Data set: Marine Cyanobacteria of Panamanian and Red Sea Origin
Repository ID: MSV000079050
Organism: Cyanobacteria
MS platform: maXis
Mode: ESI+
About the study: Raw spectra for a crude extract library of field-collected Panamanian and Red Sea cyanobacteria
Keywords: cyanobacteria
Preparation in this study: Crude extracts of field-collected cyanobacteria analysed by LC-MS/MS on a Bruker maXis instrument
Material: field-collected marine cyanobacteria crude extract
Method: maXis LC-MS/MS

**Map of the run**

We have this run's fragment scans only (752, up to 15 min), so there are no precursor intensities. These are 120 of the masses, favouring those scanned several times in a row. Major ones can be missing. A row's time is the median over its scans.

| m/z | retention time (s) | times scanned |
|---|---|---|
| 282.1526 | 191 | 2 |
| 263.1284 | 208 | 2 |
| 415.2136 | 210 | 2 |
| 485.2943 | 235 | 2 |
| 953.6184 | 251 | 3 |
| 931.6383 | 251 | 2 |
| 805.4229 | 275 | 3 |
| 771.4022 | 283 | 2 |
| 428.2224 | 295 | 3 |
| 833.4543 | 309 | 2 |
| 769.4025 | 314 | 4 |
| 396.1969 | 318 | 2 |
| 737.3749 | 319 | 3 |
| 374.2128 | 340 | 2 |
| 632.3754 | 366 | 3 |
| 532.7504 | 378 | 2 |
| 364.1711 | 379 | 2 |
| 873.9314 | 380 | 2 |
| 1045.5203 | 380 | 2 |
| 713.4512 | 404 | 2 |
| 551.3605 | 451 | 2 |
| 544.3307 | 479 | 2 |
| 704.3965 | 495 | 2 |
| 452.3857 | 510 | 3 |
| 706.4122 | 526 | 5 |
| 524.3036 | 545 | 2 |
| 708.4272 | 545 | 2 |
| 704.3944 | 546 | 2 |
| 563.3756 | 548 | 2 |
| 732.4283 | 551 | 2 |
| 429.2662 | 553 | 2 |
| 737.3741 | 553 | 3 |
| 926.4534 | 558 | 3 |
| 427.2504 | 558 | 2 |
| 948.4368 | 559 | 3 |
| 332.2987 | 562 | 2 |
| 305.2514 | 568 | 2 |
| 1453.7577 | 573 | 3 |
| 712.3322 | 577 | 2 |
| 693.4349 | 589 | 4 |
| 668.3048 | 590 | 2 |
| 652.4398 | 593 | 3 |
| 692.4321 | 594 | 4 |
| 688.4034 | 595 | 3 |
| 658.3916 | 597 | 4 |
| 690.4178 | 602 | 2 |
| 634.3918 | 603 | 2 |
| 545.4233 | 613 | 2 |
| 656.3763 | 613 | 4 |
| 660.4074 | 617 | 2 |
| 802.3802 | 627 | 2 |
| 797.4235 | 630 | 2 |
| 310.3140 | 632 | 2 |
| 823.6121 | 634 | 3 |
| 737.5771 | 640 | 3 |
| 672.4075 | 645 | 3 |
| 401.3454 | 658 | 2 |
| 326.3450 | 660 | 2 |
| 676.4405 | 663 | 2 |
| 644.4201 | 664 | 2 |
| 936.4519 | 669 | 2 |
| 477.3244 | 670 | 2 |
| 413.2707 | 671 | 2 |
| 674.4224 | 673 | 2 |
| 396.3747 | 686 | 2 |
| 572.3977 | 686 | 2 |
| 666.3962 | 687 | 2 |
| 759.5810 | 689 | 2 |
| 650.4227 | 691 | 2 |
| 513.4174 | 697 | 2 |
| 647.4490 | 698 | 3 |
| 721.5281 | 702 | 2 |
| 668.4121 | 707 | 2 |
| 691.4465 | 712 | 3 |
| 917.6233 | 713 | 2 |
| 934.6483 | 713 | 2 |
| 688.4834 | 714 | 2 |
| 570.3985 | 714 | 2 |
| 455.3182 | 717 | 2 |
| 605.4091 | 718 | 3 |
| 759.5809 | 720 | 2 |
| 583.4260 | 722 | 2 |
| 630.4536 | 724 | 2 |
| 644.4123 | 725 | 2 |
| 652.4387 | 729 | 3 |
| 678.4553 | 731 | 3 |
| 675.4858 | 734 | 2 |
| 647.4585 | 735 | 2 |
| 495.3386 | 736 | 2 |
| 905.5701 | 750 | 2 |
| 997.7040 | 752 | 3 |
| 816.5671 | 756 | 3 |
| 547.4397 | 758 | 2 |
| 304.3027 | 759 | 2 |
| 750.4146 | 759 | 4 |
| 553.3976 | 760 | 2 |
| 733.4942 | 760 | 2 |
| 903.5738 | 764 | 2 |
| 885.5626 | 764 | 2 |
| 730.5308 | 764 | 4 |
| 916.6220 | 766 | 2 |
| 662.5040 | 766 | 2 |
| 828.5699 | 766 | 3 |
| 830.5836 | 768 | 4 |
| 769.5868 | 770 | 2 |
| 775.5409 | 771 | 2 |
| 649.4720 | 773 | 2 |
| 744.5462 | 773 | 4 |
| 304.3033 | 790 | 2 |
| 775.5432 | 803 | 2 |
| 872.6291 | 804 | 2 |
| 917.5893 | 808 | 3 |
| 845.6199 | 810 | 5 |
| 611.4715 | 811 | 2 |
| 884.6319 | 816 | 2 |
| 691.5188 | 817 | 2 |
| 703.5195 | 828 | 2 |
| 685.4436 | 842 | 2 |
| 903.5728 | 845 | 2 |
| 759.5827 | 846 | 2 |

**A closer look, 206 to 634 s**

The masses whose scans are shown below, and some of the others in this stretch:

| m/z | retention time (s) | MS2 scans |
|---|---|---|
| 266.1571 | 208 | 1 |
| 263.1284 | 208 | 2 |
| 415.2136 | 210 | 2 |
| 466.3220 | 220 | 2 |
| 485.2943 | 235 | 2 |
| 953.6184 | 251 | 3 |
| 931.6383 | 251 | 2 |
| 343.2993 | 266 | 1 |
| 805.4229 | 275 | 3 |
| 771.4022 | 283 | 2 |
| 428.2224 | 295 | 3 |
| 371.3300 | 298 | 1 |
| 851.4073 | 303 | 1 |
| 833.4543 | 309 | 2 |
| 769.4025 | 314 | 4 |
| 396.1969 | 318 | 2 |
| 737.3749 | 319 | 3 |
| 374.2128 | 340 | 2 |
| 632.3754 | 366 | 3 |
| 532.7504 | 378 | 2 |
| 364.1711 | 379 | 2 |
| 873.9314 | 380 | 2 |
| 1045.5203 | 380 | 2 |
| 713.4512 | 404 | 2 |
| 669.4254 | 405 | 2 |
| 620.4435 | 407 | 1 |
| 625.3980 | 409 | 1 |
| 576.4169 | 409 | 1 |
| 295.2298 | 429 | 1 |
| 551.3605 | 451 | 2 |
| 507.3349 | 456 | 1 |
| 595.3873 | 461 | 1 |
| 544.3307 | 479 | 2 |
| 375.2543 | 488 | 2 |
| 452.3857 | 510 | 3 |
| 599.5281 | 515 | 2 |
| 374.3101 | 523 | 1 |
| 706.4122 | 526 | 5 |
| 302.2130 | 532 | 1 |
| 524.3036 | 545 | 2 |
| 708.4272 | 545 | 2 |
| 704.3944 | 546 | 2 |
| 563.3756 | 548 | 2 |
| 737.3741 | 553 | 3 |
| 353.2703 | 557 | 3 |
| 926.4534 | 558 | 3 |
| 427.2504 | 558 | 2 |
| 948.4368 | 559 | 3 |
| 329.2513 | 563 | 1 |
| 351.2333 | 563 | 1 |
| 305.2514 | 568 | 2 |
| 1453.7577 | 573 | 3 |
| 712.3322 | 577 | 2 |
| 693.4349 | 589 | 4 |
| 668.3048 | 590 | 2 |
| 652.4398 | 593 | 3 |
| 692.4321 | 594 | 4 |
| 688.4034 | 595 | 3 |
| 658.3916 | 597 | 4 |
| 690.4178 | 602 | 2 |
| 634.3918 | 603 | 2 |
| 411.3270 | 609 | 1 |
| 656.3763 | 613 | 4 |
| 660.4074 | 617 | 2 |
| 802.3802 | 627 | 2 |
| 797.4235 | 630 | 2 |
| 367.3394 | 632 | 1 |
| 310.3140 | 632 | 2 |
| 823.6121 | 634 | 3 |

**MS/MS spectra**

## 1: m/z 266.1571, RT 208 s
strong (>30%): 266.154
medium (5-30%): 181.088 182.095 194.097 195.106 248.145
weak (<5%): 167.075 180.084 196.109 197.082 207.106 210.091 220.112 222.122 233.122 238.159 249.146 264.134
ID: Best ion formula, uncertain: C18H20NO+.
Peak formulas, by exact mass:
266.154 C18H20NO+ (precursor)
248.145 C18H18N+ (loss of H2O)
238.159 C17H20N+ (loss of CO)
220.112 C16H14N+ (loss of C2H6O)
210.091 C14H12NO+ (loss of C4H8)
194.097 C14H12N+ (loss of C4H8O)
182.095 C13H12N+ (loss of C5H8O)

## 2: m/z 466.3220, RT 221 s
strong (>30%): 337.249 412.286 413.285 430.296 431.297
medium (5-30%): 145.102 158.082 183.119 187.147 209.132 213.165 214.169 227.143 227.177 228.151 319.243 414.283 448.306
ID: Likely glycocholic acid, CC(CCC(=O)NCC(=O)O)C1CCC2C3C(O)CC4CC(O)CCC4(C)C3CC(O)C12C (C26H43NO6, [M+H]+).
Peak formulas, by exact mass:
448.306 C26H42NO5+ (loss of H2O)
430.296 C26H40NO4+ (loss of 2 H2O)
414.283 C22H40NO6+ (loss of C4H4)
412.286 C26H38NO3+ (loss of 3 H2O)
337.249 C24H33O+
319.243 C24H31+
227.177 C17H23+
227.143 C16H19O+
213.165 C16H21+
209.132 C16H17+
187.147 C14H19+
183.119 C14H15+
158.082 C7H12NO3+
145.102 C11H13+
Chance of each structure for C26H43NO6 [M+H]+:
0.86 glycocholic acid, CC(CCC(=O)NCC(=O)O)C1CCC2C3C(O)CC4CC(O)CCC4(C)C3CC(O)C12C
0.14 none of these

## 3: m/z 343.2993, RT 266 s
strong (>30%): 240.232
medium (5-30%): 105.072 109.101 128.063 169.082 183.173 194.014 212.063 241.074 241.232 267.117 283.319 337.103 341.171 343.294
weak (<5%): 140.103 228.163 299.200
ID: Best ion formula, uncertain: C19H39N2O3+. This scan alone may not settle the call.
Peak formulas, by exact mass:
343.294 C19H39N2O3+ (precursor)
240.232 C15H30NO+
183.173 C12H23O+
109.101 C8H13+

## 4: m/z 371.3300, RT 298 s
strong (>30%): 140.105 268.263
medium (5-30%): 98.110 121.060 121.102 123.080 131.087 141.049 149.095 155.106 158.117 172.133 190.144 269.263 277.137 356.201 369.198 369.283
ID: Best ion formula, uncertain: C21H43N2O3+. This scan alone may not settle the call.
Peak formulas, by exact mass:
268.263 C17H34NO+
190.144 C9H20NO3+
172.133 C9H18NO2+
158.117 C8H16NO2+
155.106 C9H15O2+
149.095 C10H13O+
140.105 C8H14NO+
131.087 C10H11+
123.080 C8H11O+
121.102 C9H13+
121.060 C3H9N2O3+

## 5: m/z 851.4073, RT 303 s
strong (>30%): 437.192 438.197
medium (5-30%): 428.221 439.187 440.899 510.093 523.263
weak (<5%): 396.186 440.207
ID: Best ion formula, uncertain: C48H60NaO12+. This scan alone may not settle the call.

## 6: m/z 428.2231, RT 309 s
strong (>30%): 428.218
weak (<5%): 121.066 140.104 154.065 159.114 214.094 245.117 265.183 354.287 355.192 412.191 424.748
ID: Best ion formula, uncertain: C23H35NNaO3S+. Another ion of the same compound would help confirm this.
Peak formulas, by exact mass:
428.218 C23H35NNaO3S+ (precursor)
412.191 C22H31NNaO3S+ (loss of CH4)
265.183 C13H29O3S+
140.104 C6H15NNaO+
121.066 C8H9O+

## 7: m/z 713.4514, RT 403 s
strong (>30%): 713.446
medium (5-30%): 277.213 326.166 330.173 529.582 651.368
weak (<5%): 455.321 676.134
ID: Likely formula C36H66O12 ([M+Na]+, ion C36H66NaO12+). Another ion of the same compound would help confirm this.
Peak formulas, by exact mass:
713.446 C36H66NaO12+ (precursor)
455.321 C22H47O9+

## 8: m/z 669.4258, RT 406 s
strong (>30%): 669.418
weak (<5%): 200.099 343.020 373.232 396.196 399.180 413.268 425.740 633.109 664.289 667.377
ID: Best ion formula, uncertain: C34H62NaO11+. Another ion of the same compound would help confirm this.

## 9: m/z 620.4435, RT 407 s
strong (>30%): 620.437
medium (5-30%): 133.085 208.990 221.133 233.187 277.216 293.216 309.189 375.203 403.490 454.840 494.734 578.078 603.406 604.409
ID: Best ion formula, uncertain: C32H62NO10+. This scan alone may not settle the call.
Peak formulas, by exact mass:
620.437 C32H62NO10+ (precursor)
604.409 C31H58NO10+ (loss of CH4)
603.406 C32H59O10+ (loss of NH3)
375.203 C18H31O8+
309.189 C14H29O7+
277.216 C18H29O2+
221.133 C17H17+
133.085 C6H13O3+

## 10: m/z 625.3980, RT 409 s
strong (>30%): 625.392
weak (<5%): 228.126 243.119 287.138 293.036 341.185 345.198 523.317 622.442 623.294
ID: Composition C32H58NaO10+; not identified further. Another ion of the same compound would help confirm this.

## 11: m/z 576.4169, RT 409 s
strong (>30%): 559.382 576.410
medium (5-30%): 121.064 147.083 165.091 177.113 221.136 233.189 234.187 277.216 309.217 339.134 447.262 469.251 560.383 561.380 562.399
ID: Best ion formula, uncertain: C30H58NO9+. This scan alone may not settle the call.
Peak formulas, by exact mass:
576.410 C30H58NO9+ (precursor)
562.399 C29H56NO9+ (loss of CH2)
559.382 C30H55O9+ (loss of NH3)
447.262 C22H39O9+
277.216 C18H29O2+
234.187 C15H24NO+
233.189 C16H25O+
221.136 C10H21O5+
177.113 C8H17O4+
165.091 C10H13O2+
121.064 C8H9O+

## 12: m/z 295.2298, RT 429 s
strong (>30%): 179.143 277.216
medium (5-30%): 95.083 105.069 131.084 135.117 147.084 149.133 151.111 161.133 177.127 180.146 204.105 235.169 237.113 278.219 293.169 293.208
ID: A weak lead: FA 18:3;O, C18H30O3, [M+H]+.
Peak formulas, by exact mass:
277.216 C18H29O2+ (loss of H2O)
235.169 C15H23O2+ (loss of C3H8O)
179.143 C12H19O+
177.127 C12H17O+
161.133 C12H17+
151.111 C10H15O+
149.133 C11H17+
135.117 C10H15+
131.084 C10H11+
105.069 C8H9+

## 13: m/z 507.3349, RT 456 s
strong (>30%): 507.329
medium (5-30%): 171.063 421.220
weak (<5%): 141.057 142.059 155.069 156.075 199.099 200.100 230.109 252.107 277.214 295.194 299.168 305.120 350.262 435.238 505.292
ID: Best ion formula, uncertain: C29H47O7+.

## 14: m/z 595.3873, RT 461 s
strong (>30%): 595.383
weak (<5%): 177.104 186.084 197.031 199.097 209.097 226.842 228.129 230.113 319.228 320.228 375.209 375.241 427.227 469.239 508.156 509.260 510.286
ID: Best ion formula, uncertain: C31H56NaO9+. Another ion of the same compound would help confirm this.

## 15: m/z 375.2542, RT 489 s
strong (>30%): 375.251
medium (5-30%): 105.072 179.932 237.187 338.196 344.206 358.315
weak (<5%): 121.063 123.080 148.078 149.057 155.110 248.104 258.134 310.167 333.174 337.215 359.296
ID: Best ion formula, uncertain: C23H35O4+. This scan alone may not settle the call.

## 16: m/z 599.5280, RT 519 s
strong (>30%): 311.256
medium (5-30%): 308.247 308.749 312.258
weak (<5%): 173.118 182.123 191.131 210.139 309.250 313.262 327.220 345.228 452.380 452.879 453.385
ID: Best ion formula, uncertain: C34H72NaO6+.

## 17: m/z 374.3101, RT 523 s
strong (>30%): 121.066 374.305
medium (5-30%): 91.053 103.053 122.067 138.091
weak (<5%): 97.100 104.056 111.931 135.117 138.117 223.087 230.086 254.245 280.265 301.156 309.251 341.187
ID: Likely formula C24H39NO2 ([M+H]+, ion C24H40NO2+).
Peak formulas, by exact mass:
374.305 C24H40NO2+ (precursor)
138.091 C8H12NO+
121.066 C8H9O+
103.053 C8H7+
91.053 C7H7+

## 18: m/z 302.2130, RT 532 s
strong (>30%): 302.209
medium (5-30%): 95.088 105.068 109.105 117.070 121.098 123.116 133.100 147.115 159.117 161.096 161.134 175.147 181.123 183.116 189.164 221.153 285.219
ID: Best ion formula, uncertain: C19H28NO2+. This scan alone may not settle the call.
Peak formulas, by exact mass:
302.209 C19H28NO2+ (precursor)
221.153 C14H21O2+ (loss of C5H7N)
189.164 C14H21+
183.116 C14H15+
181.123 C11H17O2+
175.147 C13H19+
161.134 C12H17+
161.096 C11H13O+
159.117 C12H15+
147.115 C11H15+
133.100 C10H13+
123.116 C9H15+
117.070 C9H9+
105.068 C8H9+

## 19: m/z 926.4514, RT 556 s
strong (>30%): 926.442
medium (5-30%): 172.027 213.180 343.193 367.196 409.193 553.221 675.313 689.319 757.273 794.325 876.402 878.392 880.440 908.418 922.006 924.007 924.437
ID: Best ion formula, uncertain: C44H72N5O10S3+. This scan alone may not settle the call.
Peak formulas, by exact mass:
880.440 C43H70N5O8S3+ (loss of CH2O2)
878.392 C42H64N5O9S3+

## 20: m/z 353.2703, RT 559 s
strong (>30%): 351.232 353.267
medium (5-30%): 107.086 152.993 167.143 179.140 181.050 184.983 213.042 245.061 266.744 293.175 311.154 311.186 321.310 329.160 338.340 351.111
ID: Best ion formula, uncertain: C19H38NaO4+. Another ion of the same compound would help confirm this.

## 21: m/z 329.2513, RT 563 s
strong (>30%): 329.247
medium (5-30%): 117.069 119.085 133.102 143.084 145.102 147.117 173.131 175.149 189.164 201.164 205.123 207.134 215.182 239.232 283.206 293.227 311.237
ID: Best ion formula, uncertain: C22H33O2+.
Peak formulas, by exact mass:
329.247 C22H33O2+ (precursor)
311.237 C22H31O+ (loss of H2O)
293.227 C22H29+ (loss of 2 H2O)
283.206 C20H27O+ (loss of C2H6O)
215.182 C16H23+
205.123 C13H17O2+
201.164 C15H21+
189.164 C14H21+
175.149 C13H19+
173.131 C13H17+
147.117 C11H15+
145.102 C11H13+
143.084 C11H11+
133.102 C10H13+
119.085 C9H11+
117.069 C9H9+

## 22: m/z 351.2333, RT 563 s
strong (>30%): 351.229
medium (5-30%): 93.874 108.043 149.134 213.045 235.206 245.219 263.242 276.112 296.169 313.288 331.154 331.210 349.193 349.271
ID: Best ion formula, uncertain: C22H32NaO2+. Another ion of the same compound would help confirm this.

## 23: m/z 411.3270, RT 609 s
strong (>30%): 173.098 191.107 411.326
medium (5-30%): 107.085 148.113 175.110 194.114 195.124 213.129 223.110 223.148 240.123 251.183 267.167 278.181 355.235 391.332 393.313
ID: [M+H-H2O]+ of C28H44O3; best candidate, uncertain: Ergosterol peroxide, CC(C)C(C)C=CC(C)C1CCC2C1(C)CCC1C23C=CC2(CC(O)CCC12C)OO3.
Peak formulas, by exact mass:
411.326 C28H43O2+ (precursor)
393.313 C28H41O+ (loss of H2O)
251.183 C19H23+
223.148 C17H19+
223.110 C16H15O+
213.129 C15H17O+
191.107 C12H15O2+
175.110 C12H15O+
173.098 C12H13O+
107.085 C8H11+
Chance of each structure:
0.58 Ergosterol peroxide, CC(C)C(C)C=CC(C)C1CCC2C1(C)CCC1C23C=CC2(CC(O)CCC12C)OO3 as [M+H-H2O]+
0.04 (6alpha,22E)-6-Hydroxy-4,7,22-ergostatrien-3-one, CC(C)C(C)C=CC(C)C1CCC2C3=CC(O)C4=CC(=O)CCC4(C)C3CCC21C as [M+H]+
0.03 cyathisterone, CC(C)C(C)C=CC(C)C1CCC2C3=CC(=O)C4CC(=O)CCC4(C)C3CCC21C as [M+H]+
0.35 none of these

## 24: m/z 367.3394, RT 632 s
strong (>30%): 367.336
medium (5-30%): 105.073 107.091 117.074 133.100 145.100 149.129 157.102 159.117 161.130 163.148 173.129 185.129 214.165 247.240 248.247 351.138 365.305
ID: Best ion formula, uncertain: C27H43+.

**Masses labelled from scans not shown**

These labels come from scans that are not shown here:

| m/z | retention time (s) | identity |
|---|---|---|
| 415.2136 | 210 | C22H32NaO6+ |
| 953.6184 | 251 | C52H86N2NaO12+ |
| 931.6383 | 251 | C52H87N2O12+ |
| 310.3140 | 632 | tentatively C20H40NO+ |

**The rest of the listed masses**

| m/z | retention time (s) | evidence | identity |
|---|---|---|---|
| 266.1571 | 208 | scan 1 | tentatively C18H20NO+ |
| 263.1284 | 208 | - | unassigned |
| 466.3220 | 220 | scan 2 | likely glycocholic acid, C26H43NO6 [M+H]+ |
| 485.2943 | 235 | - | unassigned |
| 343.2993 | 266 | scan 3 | tentatively C19H39N2O3+ |
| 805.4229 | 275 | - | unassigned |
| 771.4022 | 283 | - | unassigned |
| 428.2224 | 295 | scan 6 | tentatively C23H35NNaO3S+ |
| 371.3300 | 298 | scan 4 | tentatively C21H43N2O3+ |
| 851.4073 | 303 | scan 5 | tentatively C48H60NaO12+ |
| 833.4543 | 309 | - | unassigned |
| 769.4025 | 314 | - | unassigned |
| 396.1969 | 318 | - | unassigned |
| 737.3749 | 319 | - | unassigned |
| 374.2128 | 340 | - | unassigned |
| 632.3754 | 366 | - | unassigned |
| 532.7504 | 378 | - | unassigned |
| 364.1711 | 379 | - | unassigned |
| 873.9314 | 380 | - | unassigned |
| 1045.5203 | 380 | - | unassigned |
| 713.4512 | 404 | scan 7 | probably C36H66O12 [M+Na]+ |
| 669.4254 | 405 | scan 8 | tentatively C34H62NaO11+ |
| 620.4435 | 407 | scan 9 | tentatively C32H62NO10+ |
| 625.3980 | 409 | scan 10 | probably C32H58NaO10+ |
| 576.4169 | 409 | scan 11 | tentatively C30H58NO9+ |
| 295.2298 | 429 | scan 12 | tentatively FA 18:3;O, C18H30O3 [M+H]+ |
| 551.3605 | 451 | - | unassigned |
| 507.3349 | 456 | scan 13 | tentatively C29H47O7+ |
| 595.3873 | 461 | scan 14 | tentatively C31H56NaO9+ |
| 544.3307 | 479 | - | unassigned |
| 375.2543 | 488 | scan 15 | tentatively C23H35O4+ |
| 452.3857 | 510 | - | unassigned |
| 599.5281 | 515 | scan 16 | tentatively C34H72NaO6+ |
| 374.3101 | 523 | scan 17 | probably C24H39NO2 [M+H]+ |
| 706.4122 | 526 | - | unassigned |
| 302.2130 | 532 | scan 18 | tentatively C19H28NO2+ |
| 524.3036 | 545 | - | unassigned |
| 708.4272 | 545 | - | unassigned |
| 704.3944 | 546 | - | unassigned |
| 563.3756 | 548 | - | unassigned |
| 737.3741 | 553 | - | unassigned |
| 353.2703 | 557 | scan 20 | tentatively C19H38NaO4+ |
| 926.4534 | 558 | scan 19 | tentatively C44H72N5O10S3+ |
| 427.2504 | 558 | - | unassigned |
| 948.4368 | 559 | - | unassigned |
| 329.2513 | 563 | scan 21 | tentatively C22H33O2+ |
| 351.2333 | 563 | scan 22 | tentatively C22H32NaO2+ |
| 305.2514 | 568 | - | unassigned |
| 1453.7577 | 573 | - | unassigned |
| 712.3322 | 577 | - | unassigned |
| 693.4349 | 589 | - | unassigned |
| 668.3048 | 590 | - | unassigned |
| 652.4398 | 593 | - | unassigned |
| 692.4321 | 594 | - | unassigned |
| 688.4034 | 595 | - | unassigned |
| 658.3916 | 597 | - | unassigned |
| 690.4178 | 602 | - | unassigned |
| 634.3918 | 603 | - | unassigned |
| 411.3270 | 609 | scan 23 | tentatively Ergosterol peroxide, C28H44O3 [M+H-H2O]+ |
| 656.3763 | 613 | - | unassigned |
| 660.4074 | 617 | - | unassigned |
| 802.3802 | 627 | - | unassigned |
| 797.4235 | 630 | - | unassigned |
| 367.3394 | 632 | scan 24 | tentatively C27H43+ |
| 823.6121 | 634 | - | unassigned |